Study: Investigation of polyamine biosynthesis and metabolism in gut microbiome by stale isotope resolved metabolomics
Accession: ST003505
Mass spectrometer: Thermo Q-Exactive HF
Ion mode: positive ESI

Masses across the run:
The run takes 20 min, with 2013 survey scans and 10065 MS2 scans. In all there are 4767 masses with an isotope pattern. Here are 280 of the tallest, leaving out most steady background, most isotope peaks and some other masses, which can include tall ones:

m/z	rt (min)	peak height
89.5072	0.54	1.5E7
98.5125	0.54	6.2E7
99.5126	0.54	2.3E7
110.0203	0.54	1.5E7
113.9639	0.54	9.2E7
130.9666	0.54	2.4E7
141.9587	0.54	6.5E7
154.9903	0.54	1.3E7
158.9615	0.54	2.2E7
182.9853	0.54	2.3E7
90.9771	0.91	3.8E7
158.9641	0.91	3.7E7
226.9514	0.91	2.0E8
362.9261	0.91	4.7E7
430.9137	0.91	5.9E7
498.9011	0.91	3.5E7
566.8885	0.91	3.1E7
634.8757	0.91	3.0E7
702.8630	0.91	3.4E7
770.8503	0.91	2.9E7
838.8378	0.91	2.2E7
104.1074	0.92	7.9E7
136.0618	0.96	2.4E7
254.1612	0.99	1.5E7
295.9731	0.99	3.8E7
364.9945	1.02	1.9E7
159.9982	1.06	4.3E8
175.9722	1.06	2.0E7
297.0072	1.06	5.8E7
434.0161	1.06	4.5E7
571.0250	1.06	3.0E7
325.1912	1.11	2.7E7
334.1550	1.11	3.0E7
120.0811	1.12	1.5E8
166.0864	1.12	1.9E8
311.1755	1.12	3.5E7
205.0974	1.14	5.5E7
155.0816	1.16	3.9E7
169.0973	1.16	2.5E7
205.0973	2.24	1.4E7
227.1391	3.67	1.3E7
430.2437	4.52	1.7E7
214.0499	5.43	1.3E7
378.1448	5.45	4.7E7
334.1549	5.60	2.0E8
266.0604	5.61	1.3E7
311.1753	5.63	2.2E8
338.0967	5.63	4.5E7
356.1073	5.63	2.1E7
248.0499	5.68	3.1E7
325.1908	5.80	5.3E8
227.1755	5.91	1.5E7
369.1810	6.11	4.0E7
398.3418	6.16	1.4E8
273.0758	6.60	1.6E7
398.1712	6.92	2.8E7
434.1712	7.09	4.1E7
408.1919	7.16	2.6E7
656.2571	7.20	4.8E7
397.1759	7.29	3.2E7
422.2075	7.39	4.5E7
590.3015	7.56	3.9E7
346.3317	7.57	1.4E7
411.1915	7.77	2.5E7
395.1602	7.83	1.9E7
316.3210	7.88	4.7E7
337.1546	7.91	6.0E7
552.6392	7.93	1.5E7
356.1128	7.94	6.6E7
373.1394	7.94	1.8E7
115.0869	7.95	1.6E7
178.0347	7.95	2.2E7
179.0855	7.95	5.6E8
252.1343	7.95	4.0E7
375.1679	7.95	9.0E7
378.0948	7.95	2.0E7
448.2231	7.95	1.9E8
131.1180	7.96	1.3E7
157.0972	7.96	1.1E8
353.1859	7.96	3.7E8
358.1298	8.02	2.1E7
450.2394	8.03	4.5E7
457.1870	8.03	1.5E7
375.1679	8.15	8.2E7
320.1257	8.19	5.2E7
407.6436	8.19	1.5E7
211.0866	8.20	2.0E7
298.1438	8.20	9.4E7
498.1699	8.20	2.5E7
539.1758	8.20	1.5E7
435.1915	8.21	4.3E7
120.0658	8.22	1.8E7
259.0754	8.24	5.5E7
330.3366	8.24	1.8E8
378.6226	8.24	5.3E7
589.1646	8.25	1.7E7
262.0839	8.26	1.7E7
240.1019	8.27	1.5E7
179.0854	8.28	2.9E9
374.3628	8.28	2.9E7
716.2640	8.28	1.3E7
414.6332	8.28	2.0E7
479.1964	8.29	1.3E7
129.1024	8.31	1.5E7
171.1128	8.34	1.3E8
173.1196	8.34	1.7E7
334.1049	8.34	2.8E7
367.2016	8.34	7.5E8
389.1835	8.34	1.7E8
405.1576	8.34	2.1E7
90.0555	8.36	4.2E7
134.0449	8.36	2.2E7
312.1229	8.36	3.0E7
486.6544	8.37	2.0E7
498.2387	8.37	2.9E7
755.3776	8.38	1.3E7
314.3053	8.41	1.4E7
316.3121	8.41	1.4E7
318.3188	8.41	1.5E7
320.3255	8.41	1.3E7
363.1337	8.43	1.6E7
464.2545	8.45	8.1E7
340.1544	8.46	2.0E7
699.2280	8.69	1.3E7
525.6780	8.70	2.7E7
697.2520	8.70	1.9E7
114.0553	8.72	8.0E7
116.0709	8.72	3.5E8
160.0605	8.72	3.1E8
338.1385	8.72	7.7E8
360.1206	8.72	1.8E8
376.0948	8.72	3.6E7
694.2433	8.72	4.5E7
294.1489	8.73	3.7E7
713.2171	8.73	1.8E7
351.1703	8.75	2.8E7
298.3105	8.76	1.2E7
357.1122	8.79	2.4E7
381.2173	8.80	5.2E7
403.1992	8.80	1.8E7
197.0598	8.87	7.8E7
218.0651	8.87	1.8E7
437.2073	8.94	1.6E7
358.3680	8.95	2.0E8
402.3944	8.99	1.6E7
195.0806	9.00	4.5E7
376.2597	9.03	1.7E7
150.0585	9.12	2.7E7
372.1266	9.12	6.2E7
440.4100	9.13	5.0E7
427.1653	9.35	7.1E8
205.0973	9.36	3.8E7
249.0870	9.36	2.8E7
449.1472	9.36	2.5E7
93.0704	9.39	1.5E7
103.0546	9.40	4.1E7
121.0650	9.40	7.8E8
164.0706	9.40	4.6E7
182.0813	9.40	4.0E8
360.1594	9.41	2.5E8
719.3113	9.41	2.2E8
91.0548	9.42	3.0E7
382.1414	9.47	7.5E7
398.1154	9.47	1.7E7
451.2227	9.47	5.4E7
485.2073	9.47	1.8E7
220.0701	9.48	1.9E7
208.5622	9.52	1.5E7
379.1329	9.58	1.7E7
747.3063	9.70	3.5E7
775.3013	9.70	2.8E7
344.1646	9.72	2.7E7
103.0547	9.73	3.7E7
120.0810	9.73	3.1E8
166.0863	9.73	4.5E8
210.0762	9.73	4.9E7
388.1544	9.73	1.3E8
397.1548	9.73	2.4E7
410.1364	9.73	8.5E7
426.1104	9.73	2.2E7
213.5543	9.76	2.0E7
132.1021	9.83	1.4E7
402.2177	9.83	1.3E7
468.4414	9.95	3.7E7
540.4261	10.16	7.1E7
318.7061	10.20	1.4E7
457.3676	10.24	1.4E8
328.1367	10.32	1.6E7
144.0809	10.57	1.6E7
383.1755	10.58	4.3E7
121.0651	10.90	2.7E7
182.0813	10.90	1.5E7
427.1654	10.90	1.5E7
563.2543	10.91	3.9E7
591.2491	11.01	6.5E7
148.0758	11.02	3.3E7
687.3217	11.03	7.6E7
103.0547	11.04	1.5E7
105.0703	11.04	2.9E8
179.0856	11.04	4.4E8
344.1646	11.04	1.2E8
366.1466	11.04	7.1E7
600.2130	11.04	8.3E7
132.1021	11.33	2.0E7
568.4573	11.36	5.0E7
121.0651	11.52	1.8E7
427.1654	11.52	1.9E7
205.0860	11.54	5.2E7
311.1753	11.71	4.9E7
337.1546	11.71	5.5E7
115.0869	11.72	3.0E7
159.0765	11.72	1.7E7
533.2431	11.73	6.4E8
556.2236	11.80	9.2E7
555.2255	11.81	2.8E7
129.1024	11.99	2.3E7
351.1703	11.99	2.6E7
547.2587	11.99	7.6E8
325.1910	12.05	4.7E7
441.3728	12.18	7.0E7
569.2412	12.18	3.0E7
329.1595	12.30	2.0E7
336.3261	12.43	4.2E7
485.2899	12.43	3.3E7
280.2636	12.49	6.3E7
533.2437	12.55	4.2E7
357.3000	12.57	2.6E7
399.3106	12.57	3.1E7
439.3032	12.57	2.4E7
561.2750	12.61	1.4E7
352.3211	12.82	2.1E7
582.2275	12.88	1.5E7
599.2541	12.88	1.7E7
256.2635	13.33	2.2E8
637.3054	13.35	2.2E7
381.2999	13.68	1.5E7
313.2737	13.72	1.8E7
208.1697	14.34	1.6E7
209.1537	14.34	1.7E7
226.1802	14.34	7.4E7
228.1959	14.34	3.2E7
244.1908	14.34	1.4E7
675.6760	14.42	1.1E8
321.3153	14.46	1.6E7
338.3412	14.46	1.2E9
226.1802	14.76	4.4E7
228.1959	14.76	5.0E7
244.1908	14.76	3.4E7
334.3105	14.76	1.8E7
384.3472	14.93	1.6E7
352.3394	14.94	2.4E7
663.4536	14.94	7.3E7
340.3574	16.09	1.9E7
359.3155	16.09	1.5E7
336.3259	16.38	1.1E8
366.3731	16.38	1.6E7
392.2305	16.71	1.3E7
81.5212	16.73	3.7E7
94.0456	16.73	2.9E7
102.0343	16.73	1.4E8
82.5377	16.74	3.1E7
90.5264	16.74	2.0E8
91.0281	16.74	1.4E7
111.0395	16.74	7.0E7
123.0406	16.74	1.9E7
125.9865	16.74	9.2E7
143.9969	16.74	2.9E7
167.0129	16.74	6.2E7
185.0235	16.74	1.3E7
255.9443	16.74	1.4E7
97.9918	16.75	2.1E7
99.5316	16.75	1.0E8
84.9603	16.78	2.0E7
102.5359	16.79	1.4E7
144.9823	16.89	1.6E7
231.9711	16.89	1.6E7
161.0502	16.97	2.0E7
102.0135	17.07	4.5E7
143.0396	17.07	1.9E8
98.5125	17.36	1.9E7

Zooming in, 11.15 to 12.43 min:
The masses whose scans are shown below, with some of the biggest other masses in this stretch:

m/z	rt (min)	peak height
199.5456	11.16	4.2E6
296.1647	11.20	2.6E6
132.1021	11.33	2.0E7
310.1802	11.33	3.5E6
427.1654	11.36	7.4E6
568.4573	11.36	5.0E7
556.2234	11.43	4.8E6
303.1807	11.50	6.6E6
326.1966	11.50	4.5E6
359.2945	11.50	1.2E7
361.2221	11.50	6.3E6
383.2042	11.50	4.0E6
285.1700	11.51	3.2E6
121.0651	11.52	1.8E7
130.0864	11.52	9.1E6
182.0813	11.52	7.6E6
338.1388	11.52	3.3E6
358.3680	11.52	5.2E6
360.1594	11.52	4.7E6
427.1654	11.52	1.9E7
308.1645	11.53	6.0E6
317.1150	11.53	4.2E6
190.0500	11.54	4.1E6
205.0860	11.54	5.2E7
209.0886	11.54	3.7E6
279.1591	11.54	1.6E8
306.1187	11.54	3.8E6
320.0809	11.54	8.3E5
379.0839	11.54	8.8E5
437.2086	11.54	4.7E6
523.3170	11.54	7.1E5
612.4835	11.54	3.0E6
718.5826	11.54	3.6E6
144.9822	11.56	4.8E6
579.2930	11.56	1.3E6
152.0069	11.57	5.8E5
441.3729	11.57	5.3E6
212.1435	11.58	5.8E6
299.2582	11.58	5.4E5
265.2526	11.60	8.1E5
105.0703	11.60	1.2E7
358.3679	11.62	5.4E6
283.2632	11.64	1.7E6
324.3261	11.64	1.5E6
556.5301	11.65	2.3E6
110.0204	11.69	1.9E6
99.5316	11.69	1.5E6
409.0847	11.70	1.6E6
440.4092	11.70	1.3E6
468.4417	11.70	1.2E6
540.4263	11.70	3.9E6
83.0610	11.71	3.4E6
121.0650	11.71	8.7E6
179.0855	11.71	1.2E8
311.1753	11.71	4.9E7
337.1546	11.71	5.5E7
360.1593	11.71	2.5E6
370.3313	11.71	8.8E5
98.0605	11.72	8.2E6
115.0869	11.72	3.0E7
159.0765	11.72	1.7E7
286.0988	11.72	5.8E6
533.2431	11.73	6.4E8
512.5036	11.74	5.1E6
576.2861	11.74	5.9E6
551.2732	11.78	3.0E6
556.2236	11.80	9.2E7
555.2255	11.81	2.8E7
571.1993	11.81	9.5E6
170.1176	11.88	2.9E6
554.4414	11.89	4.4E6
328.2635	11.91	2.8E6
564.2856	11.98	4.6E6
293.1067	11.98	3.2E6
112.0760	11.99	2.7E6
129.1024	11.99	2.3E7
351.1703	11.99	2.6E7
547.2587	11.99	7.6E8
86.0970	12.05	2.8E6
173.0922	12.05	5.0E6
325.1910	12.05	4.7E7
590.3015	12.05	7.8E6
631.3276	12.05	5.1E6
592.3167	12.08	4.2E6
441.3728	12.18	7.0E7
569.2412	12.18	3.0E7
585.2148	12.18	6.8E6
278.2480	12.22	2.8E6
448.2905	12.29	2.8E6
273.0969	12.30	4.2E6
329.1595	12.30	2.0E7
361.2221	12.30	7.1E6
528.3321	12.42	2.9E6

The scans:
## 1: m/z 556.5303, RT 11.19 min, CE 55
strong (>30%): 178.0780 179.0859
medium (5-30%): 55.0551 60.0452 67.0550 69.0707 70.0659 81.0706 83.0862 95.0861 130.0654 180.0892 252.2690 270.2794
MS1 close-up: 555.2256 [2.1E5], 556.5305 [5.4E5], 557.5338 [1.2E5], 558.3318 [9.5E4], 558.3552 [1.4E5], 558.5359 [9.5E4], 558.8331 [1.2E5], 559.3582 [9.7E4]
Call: Composition C34H70NO4+; not identified further. Estimated probability 0.95. Class: Sphingolipids.
Peak assignments:
55.0551: C4H7+
60.0452: C2H6NO+
67.0550: C5H7+
69.0707: C5H9+
70.0659: C4H8N+
81.0706: C6H9+
83.0862: C6H11+
95.0861: C7H11+
252.2690: C17H34N+
270.2794: C17H36NO+

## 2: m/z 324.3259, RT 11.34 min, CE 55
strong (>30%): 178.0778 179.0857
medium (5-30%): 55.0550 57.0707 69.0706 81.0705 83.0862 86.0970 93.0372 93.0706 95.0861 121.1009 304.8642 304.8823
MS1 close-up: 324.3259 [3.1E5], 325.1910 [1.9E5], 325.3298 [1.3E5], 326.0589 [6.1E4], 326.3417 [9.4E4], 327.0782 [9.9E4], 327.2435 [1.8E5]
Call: Ion formula probably C21H42NO+. A better scan would help confirm this. Much of the strong signal is not assigned to this ion.

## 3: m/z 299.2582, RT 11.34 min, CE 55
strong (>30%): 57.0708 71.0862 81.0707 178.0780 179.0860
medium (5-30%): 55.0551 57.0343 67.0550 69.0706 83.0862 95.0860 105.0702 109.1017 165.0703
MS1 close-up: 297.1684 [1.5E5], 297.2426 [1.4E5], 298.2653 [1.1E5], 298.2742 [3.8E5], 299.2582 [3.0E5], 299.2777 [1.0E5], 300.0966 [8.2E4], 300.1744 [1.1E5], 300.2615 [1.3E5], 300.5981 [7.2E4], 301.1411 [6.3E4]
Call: Composition C18H35O3+; not identified further. Estimated probability 0.99.
Peak assignments:
55.0551: C4H7+
57.0343: C3H5O+
57.0708: C4H9+
67.0550: C5H7+
69.0706: C5H9+
71.0862: C5H11+
81.0707: C6H9+
83.0862: C6H11+
95.0860: C7H11+
105.0702: C8H9+
109.1017: C8H13+

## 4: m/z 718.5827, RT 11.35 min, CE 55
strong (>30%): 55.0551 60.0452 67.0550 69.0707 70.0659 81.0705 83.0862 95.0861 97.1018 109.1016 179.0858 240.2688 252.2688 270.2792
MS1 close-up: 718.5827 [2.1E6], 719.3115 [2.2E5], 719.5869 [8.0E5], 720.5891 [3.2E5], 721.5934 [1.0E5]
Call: Ion formula probably C40H80NO9+. Estimated probability 0.67.
Peak assignments:
55.0551: C4H7+
60.0452: C2H6NO+
67.0550: C5H7+
69.0707: C5H9+
70.0659: C4H8N+
81.0705: C6H9+
83.0862: C6H11+
95.0861: C7H11+
97.1018: C7H13+
109.1016: C8H13+
179.0858: C14H11+
240.2688: C16H34N+
252.2688: C17H34N+

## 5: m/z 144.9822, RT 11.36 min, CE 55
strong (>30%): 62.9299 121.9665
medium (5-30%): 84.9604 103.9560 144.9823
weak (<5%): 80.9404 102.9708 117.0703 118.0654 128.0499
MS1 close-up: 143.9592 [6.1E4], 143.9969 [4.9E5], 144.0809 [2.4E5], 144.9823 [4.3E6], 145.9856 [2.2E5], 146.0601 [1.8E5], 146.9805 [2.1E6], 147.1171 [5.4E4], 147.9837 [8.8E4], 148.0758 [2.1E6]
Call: Reads as inorganic or metal-containing ion. Estimated probability 0.80.

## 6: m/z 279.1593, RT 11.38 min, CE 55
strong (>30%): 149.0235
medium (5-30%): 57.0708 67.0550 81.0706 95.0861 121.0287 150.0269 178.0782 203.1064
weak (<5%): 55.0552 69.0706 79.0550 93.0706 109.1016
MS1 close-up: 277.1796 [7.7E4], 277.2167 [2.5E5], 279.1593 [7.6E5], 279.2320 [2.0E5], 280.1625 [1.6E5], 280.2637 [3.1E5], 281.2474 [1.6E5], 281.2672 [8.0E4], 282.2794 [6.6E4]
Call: C16H23O4+; most likely C16H22O4 as [M+H]+. No structure assigned. Estimated probability 0.96. Class: Benzene and substituted derivatives.
Peak assignments:
55.0552: C4H7+
57.0708: C4H9+
67.0550: C5H7+
69.0706: C5H9+
79.0550: C6H7+
81.0706: C6H9+
93.0706: C7H9+
95.0861: C7H11+
109.1016: C8H13+
121.0287: C7H5O2+
149.0235: C8H5O3+

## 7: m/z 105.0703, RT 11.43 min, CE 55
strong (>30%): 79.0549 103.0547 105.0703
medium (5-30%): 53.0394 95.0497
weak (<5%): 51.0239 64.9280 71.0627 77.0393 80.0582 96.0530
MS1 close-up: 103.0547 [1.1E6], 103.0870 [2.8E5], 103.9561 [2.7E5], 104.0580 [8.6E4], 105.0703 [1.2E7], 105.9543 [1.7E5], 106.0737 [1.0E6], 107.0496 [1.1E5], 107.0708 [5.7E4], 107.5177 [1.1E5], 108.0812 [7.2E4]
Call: Composition C8H9+; not identified further.

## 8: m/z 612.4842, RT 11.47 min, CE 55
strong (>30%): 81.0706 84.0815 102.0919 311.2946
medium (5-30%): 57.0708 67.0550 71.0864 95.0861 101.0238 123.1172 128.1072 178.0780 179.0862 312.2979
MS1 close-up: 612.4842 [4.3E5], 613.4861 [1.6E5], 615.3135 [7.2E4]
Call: Ion formula probably C35H66NO7+. Estimated probability 0.80.
Peak assignments:
57.0708: C4H9+
67.0550: C5H7+
71.0864: C5H11+
81.0706: C6H9+
84.0815: C5H10N+
95.0861: C7H11+
101.0238: C4H5O3+
102.0919: C5H12NO+
123.1172: C9H15+
128.1072: C7H14NO+
178.0780: C14H10+•
179.0862: C14H11+

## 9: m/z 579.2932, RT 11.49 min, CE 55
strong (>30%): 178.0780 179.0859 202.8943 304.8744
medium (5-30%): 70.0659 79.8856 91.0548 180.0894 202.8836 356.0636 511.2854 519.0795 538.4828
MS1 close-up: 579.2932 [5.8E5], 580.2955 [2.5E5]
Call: Low-mass fragments fit 91.0548 C7H7+, 70.0659 C4H8N+. Formula: undetermined. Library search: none.

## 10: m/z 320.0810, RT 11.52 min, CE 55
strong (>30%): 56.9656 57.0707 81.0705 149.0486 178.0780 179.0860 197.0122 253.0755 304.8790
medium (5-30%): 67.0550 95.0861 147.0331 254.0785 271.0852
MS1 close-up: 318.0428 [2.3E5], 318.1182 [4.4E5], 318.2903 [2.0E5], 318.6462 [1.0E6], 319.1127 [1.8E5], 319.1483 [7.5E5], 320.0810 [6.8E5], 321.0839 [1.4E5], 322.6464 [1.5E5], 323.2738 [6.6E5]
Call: Low-mass fragments fit 95.0861 C7H11+, 81.0705 C6H9+, 67.0550 C5H7+. Formula: undetermined. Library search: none.

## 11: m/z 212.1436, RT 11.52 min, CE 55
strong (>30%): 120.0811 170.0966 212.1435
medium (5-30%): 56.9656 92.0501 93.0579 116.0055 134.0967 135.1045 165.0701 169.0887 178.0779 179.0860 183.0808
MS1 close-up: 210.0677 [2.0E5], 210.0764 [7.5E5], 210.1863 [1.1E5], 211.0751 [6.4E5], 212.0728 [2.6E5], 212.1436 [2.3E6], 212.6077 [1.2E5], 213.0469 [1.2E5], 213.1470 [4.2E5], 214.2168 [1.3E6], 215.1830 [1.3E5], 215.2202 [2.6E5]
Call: Tentatively N-phenyl-4-propan-2-ylaniline, CC(C)c1ccc(Nc2ccccc2)cc1 (C15H17N, [M+H]+). Estimated probability 0.64.
Peak assignments:
92.0501: C6H6N+
93.0579: C6H7N+•
120.0811: C8H10N+
134.0967: C9H12N+
135.1045: C9H13N+•
169.0887: C12H11N+•
170.0966: C12H12N+
212.1435: C15H18N+ (precursor)
Possible structures for C15H17N [M+H]+ (probability):
64% N-phenyl-4-propan-2-ylaniline, CC(C)c1ccc(Nc2ccccc2)cc1
36% none of these

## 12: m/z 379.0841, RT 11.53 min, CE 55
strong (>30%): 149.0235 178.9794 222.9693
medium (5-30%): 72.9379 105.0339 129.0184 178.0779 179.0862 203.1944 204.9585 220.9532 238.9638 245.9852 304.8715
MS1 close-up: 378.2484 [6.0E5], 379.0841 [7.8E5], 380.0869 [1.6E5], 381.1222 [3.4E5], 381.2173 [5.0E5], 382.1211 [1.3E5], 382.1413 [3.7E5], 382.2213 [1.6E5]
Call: Low-mass fragments fit 149.0235 C8H5O3+. Often a marker: 149.0235 (phthalate); isomers are possible. Formula: undetermined. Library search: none.

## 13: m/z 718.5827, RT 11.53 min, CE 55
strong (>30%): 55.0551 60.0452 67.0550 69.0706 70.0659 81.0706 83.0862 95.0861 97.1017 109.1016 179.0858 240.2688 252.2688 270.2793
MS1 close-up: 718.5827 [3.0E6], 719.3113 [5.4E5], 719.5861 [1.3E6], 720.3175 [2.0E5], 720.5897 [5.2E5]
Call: A weak lead: HexCer 34:0;O3, C40H79NO9, [M+H]+. Estimated probability 0.67.
Peak assignments:
55.0551: C4H7+
60.0452: C2H6NO+
67.0550: C5H7+
69.0706: C5H9+
70.0659: C4H8N+
81.0706: C6H9+
83.0862: C6H11+
95.0861: C7H11+
97.1017: C7H13+
109.1016: C8H13+
179.0858: C14H11+
240.2688: C16H34N+
252.2688: C17H34N+
270.2793: C17H36NO+

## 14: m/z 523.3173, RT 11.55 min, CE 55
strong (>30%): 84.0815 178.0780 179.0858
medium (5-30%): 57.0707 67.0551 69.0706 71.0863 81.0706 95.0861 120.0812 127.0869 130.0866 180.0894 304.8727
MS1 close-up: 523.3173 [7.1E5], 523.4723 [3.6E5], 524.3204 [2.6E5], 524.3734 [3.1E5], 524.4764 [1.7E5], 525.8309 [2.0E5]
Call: C31H43N2O5+; most likely C31H42N2O5 as [M+H]+. No structure assigned. Estimated probability 0.93.
Peak assignments:
57.0707: C4H9+
67.0551: C5H7+
69.0706: C5H9+
71.0863: C5H11+
81.0706: C6H9+
84.0815: C5H10N+
95.0861: C7H11+
120.0812: C8H10N+
127.0869: C6H11N2O+
130.0866: C6H12NO2+
178.0780: C14H10+•
179.0858: C14H11+
Possible structures for C31H42N2O5 [M+H]+ (probability):
19% CCCCCCCCCC(=O)NCCCCC(NC(=O)OCC1c2ccccc2-c2ccccc21)C(=O)O
5% CCCCCCCCCC(=O)NC(CCCCNC(=O)OCC1c2ccccc2-c2ccccc21)C(=O)O (in silico)
76% none of these

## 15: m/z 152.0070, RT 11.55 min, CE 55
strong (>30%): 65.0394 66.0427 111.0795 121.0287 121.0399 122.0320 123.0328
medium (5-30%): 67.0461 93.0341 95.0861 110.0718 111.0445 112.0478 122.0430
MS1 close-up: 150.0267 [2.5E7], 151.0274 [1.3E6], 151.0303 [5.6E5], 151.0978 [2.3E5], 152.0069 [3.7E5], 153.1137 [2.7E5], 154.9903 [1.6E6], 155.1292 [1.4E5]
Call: Formula: undetermined. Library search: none.

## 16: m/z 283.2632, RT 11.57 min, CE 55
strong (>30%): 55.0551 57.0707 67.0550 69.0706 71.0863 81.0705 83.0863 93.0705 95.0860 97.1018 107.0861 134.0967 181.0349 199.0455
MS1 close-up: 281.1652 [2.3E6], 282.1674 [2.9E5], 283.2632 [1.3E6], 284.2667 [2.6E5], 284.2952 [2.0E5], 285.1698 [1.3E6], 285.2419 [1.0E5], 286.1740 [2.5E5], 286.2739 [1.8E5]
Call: Composition C18H35O2+; not identified further. May be an in-source fragment. Estimated probability 1.00.
Peak assignments:
55.0551: C4H7+
57.0707: C4H9+
67.0550: C5H7+
69.0706: C5H9+
71.0863: C5H11+
81.0705: C6H9+
83.0863: C6H11+
93.0705: C7H9+
95.0860: C7H11+
97.1018: C7H13+
107.0861: C8H11+

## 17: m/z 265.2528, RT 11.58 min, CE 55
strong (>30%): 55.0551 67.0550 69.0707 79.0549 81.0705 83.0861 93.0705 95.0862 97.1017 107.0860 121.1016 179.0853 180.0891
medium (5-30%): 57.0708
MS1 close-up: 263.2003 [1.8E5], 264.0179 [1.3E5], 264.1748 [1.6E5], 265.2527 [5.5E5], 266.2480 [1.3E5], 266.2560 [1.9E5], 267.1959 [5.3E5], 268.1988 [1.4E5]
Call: Composition C18H33O+; not identified further. Estimated probability 1.00.
Peak assignments:
55.0551: C4H7+
57.0708: C4H9+
67.0550: C5H7+
69.0707: C5H9+
79.0549: C6H7+
81.0705: C6H9+
83.0861: C6H11+
93.0705: C7H9+
95.0862: C7H11+
97.1017: C7H13+
107.0860: C8H11+
121.1016: C9H13+

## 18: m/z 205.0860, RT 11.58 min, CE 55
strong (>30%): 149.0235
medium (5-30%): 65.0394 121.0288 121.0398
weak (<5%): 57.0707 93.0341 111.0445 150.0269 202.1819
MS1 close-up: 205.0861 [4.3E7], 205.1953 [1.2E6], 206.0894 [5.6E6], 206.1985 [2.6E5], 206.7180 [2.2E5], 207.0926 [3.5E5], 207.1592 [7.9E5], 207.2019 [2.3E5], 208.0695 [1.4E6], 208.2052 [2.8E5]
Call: Likely Monobutyl phthalate, CCCCOC(=O)c1ccccc1C(=O)O (C12H14O4, [M+H-H2O]+). Estimated probability 0.71.
Peak assignments:
65.0394: C5H5+
93.0341: C6H5O+
121.0288: C7H5O2+
149.0235: C8H5O3+
Possible structures for C12H14O4 [M+H-H2O]+ (probability):
71% Monobutyl phthalate, CCCCOC(=O)c1ccccc1C(=O)O
29% none of these

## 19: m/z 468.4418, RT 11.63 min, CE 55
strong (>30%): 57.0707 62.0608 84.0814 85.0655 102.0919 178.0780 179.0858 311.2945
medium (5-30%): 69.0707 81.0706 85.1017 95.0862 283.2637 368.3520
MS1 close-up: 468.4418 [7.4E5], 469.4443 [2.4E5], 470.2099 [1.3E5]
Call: C29H58NO3+; most likely C29H57NO3 as [M+H]+. No structure assigned. Estimated probability 0.74.
Peak assignments:
57.0707: C4H9+
62.0608: C2H8NO+
69.0707: C5H9+
81.0706: C6H9+
84.0814: C5H10N+
85.0655: C5H9O+
85.1017: C6H13+
95.0862: C7H11+
102.0919: C5H12NO+
283.2637: C18H35O2+

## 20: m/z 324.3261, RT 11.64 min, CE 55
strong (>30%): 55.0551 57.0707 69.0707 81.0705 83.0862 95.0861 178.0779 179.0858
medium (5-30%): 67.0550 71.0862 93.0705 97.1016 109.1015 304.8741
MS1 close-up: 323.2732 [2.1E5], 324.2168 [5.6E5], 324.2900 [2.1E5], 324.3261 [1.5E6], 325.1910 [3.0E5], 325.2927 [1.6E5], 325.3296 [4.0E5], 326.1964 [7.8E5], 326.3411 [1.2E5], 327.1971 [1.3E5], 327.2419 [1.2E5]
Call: Ion formula probably C21H42NO+. Estimated probability 0.80.
Peak assignments:
55.0551: C4H7+
57.0707: C4H9+
67.0550: C5H7+
69.0707: C5H9+
71.0862: C5H11+
81.0705: C6H9+
83.0862: C6H11+
93.0705: C7H9+
95.0861: C7H11+
97.1016: C7H13+
109.1015: C8H13+

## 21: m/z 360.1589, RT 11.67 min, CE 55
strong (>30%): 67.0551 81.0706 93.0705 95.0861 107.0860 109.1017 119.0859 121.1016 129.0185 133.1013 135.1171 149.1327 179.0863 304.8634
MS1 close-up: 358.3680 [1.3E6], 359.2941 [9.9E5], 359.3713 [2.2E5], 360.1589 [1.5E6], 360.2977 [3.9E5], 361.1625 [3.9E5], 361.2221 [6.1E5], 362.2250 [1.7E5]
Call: Low-mass fragments fit 149.1327 C11H17+, 135.1171 C10H15+, 133.1013 C10H13+, 129.0185 C5H5O4+, 121.1016 C9H13+, 119.0859 C9H11+, 109.1017 C8H13+, 107.0860 C8H11+, 95.0861 C7H11+, 93.0705 C7H9+, 81.0706 C6H9+. Ranked ion formulas (unconfirmed): C15H26N3O5S+ 0.36; C23H22NO3+ 0.17. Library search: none.

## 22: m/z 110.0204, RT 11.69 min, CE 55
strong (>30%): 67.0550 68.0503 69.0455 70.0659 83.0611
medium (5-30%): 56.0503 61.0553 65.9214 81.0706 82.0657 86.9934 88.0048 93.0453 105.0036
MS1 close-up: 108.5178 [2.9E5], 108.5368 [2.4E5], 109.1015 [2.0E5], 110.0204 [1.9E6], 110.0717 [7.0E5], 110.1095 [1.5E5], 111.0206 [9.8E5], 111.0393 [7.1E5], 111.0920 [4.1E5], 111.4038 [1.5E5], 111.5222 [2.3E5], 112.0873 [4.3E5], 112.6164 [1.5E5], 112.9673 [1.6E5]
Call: Formula: undetermined. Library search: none.

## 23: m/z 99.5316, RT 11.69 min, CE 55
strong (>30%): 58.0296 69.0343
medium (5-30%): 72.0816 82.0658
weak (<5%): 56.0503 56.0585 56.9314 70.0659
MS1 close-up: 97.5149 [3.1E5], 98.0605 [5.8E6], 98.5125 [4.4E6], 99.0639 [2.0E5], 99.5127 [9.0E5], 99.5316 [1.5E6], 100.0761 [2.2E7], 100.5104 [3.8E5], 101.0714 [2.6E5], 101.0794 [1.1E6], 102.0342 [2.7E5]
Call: Formula: undetermined. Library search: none. The spectrum may be mixed.

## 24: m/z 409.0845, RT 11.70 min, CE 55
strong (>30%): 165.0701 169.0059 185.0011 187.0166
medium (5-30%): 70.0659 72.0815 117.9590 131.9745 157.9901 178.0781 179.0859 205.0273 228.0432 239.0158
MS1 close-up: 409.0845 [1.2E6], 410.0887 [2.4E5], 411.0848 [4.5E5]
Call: Low-mass fragments fit 72.0815 C4H10N+, 70.0659 C4H8N+. Formula: undetermined. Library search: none.

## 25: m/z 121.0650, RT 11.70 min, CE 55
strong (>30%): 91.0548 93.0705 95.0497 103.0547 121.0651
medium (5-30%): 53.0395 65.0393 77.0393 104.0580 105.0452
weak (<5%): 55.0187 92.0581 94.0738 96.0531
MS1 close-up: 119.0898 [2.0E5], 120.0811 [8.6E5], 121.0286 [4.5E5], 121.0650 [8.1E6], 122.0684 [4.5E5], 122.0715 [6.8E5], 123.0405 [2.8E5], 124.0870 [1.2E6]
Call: Composition C8H9O+; not identified further. May be an in-source fragment. Estimated probability 1.00.
Peak assignments:
53.0395: C4H5+
65.0393: C5H5+
77.0393: C6H5+
91.0548: C7H7+
93.0705: C7H9+
95.0497: C6H7O+
103.0547: C8H7+
121.0651: C8H9O+ (precursor)

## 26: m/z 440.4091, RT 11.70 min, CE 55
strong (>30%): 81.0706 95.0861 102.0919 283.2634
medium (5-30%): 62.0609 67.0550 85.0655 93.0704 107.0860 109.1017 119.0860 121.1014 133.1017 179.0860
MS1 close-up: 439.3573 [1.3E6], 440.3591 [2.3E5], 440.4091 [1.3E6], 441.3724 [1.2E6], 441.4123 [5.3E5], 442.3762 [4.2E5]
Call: Ion formula probably C27H54NO3+. A better scan would help confirm this. Estimated probability 0.76.
Peak assignments:
62.0609: C2H8NO+
67.0550: C5H7+
81.0706: C6H9+
85.0655: C5H9O+
93.0704: C7H9+
95.0861: C7H11+
102.0919: C5H12NO+
107.0860: C8H11+
109.1017: C8H13+
119.0860: C9H11+
121.1014: C9H13+
133.1017: C10H13+
283.2634: C18H35O2+

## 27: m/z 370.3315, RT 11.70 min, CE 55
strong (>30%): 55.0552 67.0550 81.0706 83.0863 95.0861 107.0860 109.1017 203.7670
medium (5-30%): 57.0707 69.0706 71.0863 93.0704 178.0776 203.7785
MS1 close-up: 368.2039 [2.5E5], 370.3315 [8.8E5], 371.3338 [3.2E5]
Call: Composition C22H44NO3+; not identified further. Estimated probability 0.95.
Peak assignments:
55.0552: C4H7+
57.0707: C4H9+
67.0550: C5H7+
69.0706: C5H9+
71.0863: C5H11+
81.0706: C6H9+
83.0863: C6H11+
93.0704: C7H9+
95.0861: C7H11+
107.0860: C8H11+
109.1017: C8H13+

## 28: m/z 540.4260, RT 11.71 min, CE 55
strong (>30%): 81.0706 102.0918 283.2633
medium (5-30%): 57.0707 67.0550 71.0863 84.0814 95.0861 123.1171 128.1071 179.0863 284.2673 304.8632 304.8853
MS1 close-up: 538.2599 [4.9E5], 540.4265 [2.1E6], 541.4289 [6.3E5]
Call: C31H58NO6+; most likely C31H57NO6 as [M+H]+. No structure assigned. Estimated probability 0.80.
Peak assignments:
57.0707: C4H9+
67.0550: C5H7+
71.0863: C5H11+
81.0706: C6H9+
84.0814: C5H10N+
95.0861: C7H11+
102.0918: C5H12NO+
123.1171: C9H15+
128.1071: C7H14NO+
179.0863: C14H11+
Possible structures for C31H57NO6 [M+H]+ (probability):
18% CCCCCCCCCCCCCCCC(=O)OCCN1C(C)(C)CC(OC(=O)CCC(=O)O)CC1(C)C (in silico)
82% none of these

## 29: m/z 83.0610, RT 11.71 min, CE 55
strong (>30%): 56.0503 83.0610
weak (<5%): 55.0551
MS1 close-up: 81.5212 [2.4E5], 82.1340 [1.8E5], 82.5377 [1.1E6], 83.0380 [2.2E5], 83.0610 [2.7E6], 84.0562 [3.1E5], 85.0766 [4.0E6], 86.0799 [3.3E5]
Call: C4H7N2+; most likely C4H6N2 as [M+H]+. No structure assigned. Estimated probability 0.83.
Peak assignments:
56.0503: C3H6N+
83.0610: C4H7N2+ (precursor)
Possible structures for C4H6N2 [M+H]+ (probability):
29% Fomepizole, Cc1cn[nH]c1
8% 4-methylimidazole, Cc1cnc[nH]1
8% 1-Methylimidazole, Cn1ccnc1
4% 2-Methylimidazole, Cc1ncc[nH]1
51% none of these

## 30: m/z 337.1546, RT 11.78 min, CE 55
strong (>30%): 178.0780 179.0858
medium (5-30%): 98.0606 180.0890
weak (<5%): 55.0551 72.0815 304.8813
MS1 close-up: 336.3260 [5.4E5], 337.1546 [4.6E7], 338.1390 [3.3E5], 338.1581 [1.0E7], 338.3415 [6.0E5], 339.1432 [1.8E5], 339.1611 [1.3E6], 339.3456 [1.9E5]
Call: Ion formula probably C20H21N2O3+. Estimated probability 0.51.
Peak assignments:
55.0551: C4H7+
98.0606: C5H8NO+
178.0780: C14H10+•
179.0858: C14H11+

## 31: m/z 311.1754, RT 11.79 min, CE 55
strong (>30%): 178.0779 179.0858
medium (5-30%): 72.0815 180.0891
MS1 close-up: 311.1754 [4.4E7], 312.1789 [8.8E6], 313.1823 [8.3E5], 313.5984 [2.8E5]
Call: [M+H]+ of C19H22N2O2; a weak lead is NCCCCNC(=O)OCC1c2ccccc2-c2ccccc21 or something close to it. Estimated probability 0.52.
Peak assignments:
72.0815: C4H10N+
178.0779: C14H10+•
179.0858: C14H11+
Possible structures for C19H22N2O2 [M+H]+ (probability):
46% NCCCCNC(=O)OCC1c2ccccc2-c2ccccc21
54% none of these

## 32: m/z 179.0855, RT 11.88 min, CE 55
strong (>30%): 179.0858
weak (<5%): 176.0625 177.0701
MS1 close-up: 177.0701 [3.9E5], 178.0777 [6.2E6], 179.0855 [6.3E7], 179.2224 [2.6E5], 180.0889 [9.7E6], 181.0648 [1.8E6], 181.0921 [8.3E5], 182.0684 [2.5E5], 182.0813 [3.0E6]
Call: Composition C14H11+; not identified further. May be an in-source fragment.

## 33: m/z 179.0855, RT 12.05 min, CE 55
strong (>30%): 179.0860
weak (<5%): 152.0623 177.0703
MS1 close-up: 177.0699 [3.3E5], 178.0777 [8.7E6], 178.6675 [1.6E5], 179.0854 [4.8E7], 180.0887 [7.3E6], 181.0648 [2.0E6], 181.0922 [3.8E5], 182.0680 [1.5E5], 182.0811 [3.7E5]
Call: Composition C14H11+; not identified further. May be an in-source fragment.

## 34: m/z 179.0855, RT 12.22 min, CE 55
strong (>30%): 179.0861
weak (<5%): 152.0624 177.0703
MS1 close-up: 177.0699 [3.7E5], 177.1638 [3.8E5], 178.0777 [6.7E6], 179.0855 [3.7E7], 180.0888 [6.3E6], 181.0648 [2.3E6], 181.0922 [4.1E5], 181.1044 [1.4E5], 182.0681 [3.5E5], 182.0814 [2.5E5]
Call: Composition C14H11+; not identified further. May be an in-source fragment.

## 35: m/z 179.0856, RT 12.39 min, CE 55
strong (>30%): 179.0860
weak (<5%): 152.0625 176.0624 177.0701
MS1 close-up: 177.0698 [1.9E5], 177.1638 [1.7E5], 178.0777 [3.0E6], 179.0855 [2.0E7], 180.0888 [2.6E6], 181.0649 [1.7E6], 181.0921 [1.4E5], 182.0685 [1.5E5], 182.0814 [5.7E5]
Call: Composition C14H11+; not identified further. May be an in-source fragment.

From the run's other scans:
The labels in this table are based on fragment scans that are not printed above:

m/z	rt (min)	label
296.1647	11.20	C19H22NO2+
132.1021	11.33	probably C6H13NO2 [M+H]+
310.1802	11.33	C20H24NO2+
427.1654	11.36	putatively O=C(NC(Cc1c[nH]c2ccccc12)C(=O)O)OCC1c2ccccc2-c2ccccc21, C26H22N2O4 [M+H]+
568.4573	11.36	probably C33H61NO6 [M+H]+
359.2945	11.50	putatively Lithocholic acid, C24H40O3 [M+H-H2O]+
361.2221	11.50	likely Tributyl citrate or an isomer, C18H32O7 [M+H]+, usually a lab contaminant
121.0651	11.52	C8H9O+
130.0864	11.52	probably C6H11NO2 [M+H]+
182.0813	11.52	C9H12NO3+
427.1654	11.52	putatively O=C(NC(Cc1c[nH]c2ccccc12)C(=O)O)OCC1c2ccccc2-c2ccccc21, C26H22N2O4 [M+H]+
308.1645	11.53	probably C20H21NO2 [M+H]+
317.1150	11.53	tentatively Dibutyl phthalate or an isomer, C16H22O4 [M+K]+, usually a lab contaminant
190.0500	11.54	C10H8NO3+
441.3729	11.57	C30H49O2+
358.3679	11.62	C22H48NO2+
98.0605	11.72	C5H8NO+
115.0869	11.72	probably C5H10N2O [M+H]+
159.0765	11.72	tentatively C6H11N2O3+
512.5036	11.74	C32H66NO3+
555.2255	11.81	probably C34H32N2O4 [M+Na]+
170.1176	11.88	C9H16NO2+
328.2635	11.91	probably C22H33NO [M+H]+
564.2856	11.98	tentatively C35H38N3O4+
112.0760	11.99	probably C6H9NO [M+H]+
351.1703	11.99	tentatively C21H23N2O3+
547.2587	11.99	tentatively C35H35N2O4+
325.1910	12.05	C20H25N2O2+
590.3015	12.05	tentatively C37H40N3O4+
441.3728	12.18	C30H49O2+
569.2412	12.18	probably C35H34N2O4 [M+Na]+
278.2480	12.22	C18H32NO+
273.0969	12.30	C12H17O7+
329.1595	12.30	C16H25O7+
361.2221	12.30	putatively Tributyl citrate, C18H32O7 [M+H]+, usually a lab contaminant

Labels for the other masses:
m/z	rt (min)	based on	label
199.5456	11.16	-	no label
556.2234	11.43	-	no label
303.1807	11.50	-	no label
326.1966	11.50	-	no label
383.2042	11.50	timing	probably [M+Na]+ of the molecule that gives 361.2221 (likely Tributyl citrate or an isomer), usually a lab contaminant
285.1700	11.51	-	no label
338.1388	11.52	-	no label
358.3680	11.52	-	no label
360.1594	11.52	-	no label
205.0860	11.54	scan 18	likely Monobutyl phthalate, C12H14O4 [M+H-H2O]+, usually a lab contaminant
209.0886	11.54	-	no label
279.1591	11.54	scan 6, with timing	probably [M+H]+ of the molecule that gives 317.1150 (tentatively Dibutyl phthalate or an isomer), usually a lab contaminant
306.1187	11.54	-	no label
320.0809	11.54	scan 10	no label
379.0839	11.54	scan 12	no label
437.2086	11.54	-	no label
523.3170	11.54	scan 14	probably C31H42N2O5 [M+H]+
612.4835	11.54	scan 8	tentatively C35H66NO7+
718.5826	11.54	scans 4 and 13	tentatively HexCer 34:0;O3, C40H79NO9 [M+H]+
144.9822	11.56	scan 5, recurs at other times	probably an inorganic or metal-containing ion (perhaps background, or a peak's tail)
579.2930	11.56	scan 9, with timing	probably [2M+Na]+ of the molecule that gives 317.1150 (tentatively Dibutyl phthalate or an isomer), usually a lab contaminant
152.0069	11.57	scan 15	no label
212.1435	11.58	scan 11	tentatively N-phenyl-4-propan-2-ylaniline, C15H17N [M+H]+, usually a lab contaminant
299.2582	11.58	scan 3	C18H35O3+
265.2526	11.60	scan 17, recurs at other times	C18H33O+ (perhaps background, or a peak's tail)
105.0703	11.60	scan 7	probably C8H9+
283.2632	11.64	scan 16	C18H35O2+
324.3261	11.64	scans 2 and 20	tentatively C21H42NO+ (the spectrum may be mixed)
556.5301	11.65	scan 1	C34H70NO4+
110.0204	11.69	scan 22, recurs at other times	no label (perhaps background, or a peak's tail)
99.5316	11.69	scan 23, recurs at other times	no label (perhaps background, or a peak's tail)
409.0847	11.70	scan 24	no label
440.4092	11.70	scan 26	tentatively C27H54NO3+
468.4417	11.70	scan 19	probably C29H57NO3 [M+H]+
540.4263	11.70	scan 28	probably C31H57NO6 [M+H]+
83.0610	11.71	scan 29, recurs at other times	probably C4H6N2 [M+H]+ (perhaps background, or a peak's tail)
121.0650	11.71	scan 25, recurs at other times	C8H9O+ (perhaps background, or a peak's tail)
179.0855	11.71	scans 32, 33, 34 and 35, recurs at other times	probably C14H11+ (perhaps background, or a peak's tail)
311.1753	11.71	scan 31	tentatively NCCCCNC(=O)OCC1c2ccccc2-c2ccccc21 or an isomer, C19H22N2O2 [M+H]+
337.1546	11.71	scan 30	tentatively C20H21N2O3+
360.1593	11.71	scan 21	no label
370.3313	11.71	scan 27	C22H44NO3+
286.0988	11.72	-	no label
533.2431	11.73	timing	probably [M+H]+ of the molecule that gives 555.2255 (C34H32N2O4)
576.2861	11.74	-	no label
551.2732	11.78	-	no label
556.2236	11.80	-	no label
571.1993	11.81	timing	probably [M+K]+ of the molecule that gives 555.2255 (C34H32N2O4)
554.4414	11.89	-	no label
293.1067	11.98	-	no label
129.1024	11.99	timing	probably [M+NH4]+ of the molecule that gives 112.0760 (C6H9NO)
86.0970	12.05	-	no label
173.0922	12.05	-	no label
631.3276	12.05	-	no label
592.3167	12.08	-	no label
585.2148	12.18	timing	probably [M+K]+ of the molecule that gives 569.2412 (C35H34N2O4)
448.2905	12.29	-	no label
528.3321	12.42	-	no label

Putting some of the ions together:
- At 11.50 min, 2 masses probably come from one molecule, likely Tributyl citrate or an isomer (C18H32O7), usually a lab contaminant: 361.2221 [M+H]+ and 383.2042 [M+Na]+.
- At 11.53 min, 3 masses probably come from one molecule, tentatively Dibutyl phthalate or an isomer (C16H22O4), usually a lab contaminant: 317.1150 [M+K]+, 279.1591 [M+H]+ and 579.2930 [2M+Na]+.
- At 11.81 min, 3 masses probably come from one molecule, C34H32N2O4: 555.2255 [M+Na]+, 533.2431 [M+H]+ and 571.1993 [M+K]+.
- At 11.99 min, 2 masses probably come from one molecule, C6H9NO: 112.0760 [M+H]+ and 129.1024 [M+NH4]+.
- At 12.18 min, 2 masses probably come from one molecule, C35H34N2O4: 569.2412 [M+Na]+ and 585.2148 [M+K]+.